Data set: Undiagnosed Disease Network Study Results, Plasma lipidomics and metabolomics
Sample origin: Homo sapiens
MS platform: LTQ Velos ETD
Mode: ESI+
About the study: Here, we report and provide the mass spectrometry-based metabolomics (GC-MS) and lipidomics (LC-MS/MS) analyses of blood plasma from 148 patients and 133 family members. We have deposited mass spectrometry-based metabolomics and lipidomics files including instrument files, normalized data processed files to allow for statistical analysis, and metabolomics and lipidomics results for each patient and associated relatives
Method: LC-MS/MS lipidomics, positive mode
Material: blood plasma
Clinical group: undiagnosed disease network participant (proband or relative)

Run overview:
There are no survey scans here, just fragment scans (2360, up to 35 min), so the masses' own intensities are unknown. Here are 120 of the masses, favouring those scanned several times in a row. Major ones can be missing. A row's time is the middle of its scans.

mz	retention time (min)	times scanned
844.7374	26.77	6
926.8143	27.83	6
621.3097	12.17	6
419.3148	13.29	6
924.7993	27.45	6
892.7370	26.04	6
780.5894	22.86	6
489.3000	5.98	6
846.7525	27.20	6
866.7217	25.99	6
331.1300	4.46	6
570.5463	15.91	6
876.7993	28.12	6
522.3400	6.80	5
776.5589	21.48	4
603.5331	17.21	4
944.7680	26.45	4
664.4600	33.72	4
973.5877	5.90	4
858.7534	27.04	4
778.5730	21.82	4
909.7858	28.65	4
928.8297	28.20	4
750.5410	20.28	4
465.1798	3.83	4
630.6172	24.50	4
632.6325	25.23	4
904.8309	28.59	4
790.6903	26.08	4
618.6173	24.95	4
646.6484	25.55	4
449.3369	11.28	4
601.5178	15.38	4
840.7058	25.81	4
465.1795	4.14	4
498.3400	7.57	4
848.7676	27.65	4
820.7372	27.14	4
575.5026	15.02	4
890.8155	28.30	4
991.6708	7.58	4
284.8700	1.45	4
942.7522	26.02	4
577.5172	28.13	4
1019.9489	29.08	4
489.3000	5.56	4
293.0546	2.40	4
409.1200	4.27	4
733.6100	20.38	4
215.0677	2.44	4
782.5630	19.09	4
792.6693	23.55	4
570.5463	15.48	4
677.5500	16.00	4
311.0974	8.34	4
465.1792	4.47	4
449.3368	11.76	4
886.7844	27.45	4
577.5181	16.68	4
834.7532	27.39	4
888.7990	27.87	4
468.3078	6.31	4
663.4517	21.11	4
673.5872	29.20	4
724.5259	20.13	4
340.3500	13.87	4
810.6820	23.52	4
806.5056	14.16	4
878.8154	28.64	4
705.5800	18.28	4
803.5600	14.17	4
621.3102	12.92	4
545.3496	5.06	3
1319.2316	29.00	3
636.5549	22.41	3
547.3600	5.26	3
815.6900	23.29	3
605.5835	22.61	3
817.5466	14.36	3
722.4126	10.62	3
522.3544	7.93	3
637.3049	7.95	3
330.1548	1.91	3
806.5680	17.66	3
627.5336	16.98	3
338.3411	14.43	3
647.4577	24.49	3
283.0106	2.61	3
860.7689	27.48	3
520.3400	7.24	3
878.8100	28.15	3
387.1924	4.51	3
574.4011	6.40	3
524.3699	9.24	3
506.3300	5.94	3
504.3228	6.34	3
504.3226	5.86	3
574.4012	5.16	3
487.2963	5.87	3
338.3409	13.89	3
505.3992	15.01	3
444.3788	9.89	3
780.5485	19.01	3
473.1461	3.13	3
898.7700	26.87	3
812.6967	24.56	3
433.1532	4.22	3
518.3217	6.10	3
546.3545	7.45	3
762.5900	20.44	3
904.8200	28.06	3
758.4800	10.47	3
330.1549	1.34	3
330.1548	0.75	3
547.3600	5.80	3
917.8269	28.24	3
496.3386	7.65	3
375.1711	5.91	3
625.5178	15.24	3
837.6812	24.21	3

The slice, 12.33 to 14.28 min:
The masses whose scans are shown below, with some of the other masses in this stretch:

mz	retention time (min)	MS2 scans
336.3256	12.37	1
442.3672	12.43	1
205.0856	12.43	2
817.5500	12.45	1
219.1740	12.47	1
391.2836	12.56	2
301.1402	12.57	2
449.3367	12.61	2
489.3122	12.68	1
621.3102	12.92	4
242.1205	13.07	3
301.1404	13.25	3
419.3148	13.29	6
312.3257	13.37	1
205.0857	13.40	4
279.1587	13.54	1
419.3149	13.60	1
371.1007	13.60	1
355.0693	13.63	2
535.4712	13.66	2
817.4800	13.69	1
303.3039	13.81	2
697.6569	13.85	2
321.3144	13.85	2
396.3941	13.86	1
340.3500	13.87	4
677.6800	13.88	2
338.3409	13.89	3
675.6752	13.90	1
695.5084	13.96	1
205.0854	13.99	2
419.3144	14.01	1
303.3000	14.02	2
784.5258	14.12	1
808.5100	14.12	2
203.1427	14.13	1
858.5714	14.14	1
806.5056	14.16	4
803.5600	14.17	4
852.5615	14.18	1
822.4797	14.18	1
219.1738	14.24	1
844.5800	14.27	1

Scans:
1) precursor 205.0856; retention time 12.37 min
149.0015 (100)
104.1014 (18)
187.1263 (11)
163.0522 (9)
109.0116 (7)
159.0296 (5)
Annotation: Tentative composition C12H13O3+. This scan alone may not settle the call. Some main peaks are unassigned, so the spectrum may be mixed.

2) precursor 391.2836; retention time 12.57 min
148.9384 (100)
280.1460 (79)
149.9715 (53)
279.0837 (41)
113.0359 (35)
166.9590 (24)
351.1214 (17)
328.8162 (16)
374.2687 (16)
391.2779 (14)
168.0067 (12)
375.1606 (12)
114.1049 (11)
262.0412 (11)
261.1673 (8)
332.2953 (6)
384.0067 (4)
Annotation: Tentative composition C24H39O4+. This scan alone may not settle the call. Some main peaks are unassigned, so the spectrum may be mixed.

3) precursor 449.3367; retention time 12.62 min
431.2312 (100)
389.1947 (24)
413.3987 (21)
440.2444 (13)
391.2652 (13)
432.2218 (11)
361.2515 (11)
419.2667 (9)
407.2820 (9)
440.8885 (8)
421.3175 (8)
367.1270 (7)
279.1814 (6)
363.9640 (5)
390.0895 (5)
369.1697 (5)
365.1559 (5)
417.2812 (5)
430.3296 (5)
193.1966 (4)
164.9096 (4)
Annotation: Tentative composition C26H45N2O4+. This scan alone may not settle the call. Some main peaks are unassigned, so the spectrum may be mixed.

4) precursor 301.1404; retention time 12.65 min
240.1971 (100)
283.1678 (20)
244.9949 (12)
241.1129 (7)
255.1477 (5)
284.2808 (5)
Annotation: Tentative composition C16H22NaO4+. This scan alone may not settle the call.

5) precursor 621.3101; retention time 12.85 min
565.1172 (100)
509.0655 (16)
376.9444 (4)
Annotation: Composition C33H51O7P2+; not identified further. This scan alone may not settle the call. Some main peaks are unassigned, so the spectrum may be mixed.

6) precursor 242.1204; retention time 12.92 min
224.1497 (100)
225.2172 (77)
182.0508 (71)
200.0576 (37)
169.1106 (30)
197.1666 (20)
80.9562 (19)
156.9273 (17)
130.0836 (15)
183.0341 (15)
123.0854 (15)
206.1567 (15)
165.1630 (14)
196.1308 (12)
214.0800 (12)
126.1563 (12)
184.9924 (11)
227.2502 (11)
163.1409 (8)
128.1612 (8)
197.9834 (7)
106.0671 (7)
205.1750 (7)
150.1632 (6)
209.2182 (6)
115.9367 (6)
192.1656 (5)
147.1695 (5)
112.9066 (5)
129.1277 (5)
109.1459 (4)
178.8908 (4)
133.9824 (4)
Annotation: Tentative composition C12H20NO2S+. This scan alone may not settle the call. Some main peaks are unassigned, so the spectrum may be mixed.

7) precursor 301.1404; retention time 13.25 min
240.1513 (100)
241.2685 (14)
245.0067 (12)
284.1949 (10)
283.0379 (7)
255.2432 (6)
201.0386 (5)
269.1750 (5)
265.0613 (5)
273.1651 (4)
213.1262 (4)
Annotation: Composition C16H22NaO4+; not identified further. This ion alone may not settle the call.

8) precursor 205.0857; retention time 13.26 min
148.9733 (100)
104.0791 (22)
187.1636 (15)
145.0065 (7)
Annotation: Tentative composition C12H13O3+. This scan alone may not settle the call. Some main peaks are unassigned, so the spectrum may be mixed.

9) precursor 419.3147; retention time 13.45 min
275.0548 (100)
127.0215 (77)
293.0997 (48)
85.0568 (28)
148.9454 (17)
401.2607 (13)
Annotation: Composition C26H43O4+; not identified further. This scan alone may not settle the call. Some main peaks are unassigned, so the spectrum may be mixed.

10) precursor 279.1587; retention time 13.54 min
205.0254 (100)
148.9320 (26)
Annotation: Tentative composition C16H23O4+. Some main peaks are unassigned, so the spectrum may be mixed.

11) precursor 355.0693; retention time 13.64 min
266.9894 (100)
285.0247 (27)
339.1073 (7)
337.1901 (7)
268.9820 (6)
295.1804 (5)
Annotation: Likely siloxane background ion. This scan alone may not settle the call.

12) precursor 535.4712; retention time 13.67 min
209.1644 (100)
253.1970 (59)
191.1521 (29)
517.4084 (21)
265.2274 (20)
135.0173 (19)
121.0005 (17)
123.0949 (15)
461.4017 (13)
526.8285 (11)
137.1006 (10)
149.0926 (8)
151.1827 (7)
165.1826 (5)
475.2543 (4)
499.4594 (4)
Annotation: Composition C34H63O4+; not identified further. This scan alone may not settle the call. Some main peaks are unassigned, so the spectrum may be mixed.

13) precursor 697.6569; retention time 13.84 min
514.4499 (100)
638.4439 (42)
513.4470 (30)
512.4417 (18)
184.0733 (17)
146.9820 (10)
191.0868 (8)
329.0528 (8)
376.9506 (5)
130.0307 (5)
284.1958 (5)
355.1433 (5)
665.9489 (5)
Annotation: Composition C44H86N2NaO2+; not identified further. This ion alone may not settle the call.

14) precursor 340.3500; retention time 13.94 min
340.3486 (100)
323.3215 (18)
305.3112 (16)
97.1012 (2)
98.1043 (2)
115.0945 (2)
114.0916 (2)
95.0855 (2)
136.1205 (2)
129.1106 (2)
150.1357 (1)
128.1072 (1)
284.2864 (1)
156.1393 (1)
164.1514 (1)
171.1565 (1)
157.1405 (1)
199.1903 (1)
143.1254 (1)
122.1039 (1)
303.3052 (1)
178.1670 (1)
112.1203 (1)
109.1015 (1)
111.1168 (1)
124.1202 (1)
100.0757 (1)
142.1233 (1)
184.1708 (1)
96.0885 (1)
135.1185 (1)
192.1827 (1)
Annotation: Small ions: 128.1072 C7H14NO+, 114.0916 C6H12NO+, 109.1015 C8H13+, 97.1012 C7H13+, 95.0855 C7H11+. No formula scored well. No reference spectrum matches.

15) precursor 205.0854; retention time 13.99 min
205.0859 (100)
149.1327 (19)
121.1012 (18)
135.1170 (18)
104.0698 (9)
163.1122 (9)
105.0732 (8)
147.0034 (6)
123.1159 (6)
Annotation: Tentative composition C12H13O3+. This scan alone may not settle the call.

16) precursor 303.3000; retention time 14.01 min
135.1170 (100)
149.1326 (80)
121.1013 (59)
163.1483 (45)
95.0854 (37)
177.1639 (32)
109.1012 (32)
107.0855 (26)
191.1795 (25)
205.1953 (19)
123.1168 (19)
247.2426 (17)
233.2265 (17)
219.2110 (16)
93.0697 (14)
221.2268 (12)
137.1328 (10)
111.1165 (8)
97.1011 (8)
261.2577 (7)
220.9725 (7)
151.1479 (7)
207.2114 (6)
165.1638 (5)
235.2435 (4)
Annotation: Small ions: 111.1165 C8H15+, 97.1011 C7H13+, 95.0854 C7H11+, 93.0697 C7H9+. Tentative formulas, best first: C17H39N2O2+ 0.29. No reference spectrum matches.

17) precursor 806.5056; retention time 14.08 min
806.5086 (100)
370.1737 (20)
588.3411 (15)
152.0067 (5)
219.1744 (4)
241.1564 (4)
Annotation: Assigned product ions: 370.1737 C18H25N3NaO4+, 241.1564 C15H22NaO+, 219.1744 C15H23O+, 152.0067 C3H3N3NaO3+. [M+Na]+ of C48H69N3O6; a weak lead is CC(C)Cc1cc(Cn2c(=O)n(Cc3cc(CC(C)C)c(O)c(C(C)(C)C)c3)c(=O)n(Cc3cc(CC(C)C)c(O)c(C(C)(C)C)c3)c2=O)cc(C(C)(C)C)c1O or something close to it. Likely class: Benzene and substituted derivatives.

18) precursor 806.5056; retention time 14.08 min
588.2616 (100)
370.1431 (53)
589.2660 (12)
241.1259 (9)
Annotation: Tentative composition C48H69N3NaO6+. This scan alone may not settle the call. Some main peaks are unassigned, so the spectrum may be mixed.

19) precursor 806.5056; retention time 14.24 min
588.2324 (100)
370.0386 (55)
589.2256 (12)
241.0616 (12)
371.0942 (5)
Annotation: Tentative composition C48H69N3NaO6+. This scan alone may not settle the call.

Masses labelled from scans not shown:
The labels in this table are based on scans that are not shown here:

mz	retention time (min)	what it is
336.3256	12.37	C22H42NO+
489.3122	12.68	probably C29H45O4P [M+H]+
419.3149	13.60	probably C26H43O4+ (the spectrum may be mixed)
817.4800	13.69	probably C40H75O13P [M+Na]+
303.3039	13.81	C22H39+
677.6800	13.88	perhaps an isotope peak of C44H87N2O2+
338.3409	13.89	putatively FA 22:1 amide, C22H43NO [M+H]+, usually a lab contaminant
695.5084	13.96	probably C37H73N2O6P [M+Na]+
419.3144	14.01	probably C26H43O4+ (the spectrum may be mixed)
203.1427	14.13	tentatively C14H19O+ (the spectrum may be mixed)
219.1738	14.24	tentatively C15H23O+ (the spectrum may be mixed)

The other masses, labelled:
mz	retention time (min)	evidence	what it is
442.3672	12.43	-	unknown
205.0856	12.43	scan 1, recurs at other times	tentatively C12H13O3+ (the spectrum may be mixed) (perhaps background, or a peak's tail)
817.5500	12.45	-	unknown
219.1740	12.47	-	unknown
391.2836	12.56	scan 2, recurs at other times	tentatively C24H39O4+ (the spectrum may be mixed) (perhaps background, or a peak's tail)
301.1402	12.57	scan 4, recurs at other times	tentatively C16H22NaO4+ (perhaps background, or a peak's tail)
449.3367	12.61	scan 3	tentatively C26H45N2O4+ (the spectrum may be mixed)
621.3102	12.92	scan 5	probably C33H51O7P2+ (the spectrum may be mixed)
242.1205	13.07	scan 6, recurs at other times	tentatively C12H20NO2S+ (the spectrum may be mixed) (perhaps background, or a peak's tail)
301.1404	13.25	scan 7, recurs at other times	probably C16H22NaO4+ (perhaps background, or a peak's tail)
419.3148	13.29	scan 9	probably C26H43O4+ (the spectrum may be mixed)
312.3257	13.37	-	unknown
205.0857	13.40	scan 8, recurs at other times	tentatively C12H13O3+ (the spectrum may be mixed) (perhaps background, or a peak's tail)
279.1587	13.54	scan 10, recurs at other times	tentatively C16H23O4+ (the spectrum may be mixed) (perhaps background, or a peak's tail)
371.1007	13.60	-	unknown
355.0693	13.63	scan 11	probably a siloxane background ion
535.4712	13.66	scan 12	probably C34H63O4+ (the spectrum may be mixed)
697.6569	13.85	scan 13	probably C44H86N2NaO2+
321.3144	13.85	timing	probably [M+H-NH3]+ of the molecule that gives 338.3409 (putatively FA 22:1 amide), usually a lab contaminant
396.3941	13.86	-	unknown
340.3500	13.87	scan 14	unknown
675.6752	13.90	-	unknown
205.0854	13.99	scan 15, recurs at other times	tentatively C12H13O3+ (perhaps background, or a peak's tail)
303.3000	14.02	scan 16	unknown
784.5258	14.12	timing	probably [M+H]+ of the molecule that gives 806.5056 (C48H69N3O6), usually a lab contaminant
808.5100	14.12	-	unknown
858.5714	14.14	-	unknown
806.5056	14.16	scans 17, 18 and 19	tentatively CC(C)Cc1cc(Cn2c(=O)n(Cc3cc(CC(C)C)c(O)c(C(C)(C)C)c3)c(=O)n(Cc3cc(CC(C)C)c(O)c(C(C)(C)C)c3)c2=O)cc(C(C)(C)C)c1O or an isomer, C48H69N3O6 [M+Na]+, usually a lab contaminant
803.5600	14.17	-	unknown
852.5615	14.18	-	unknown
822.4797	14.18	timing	probably [M+K]+ of the molecule that gives 806.5056 (C48H69N3O6), usually a lab contaminant
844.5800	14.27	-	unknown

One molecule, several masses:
- At 13.89 min, 2 masses probably come from one molecule, putatively FA 22:1 amide (C22H43NO), usually a lab contaminant: 338.3409 [M+H]+ and 321.3144 [M+H-NH3]+.
- At 14.16 min, 3 masses probably come from one molecule, tentatively CC(C)Cc1cc(Cn2c(=O)n(Cc3cc(CC(C)C)c(O)c(C(C)(C)C)c3)c(=O)n(Cc3cc(CC(C)C)c(O)c(C(C)(C)C)c3)c2=O)cc(C(C)(C)C)c1O or an isomer (C48H69N3O6), usually a lab contaminant: 806.5056 [M+Na]+, 784.5258 [M+H]+ and 822.4797 [M+K]+.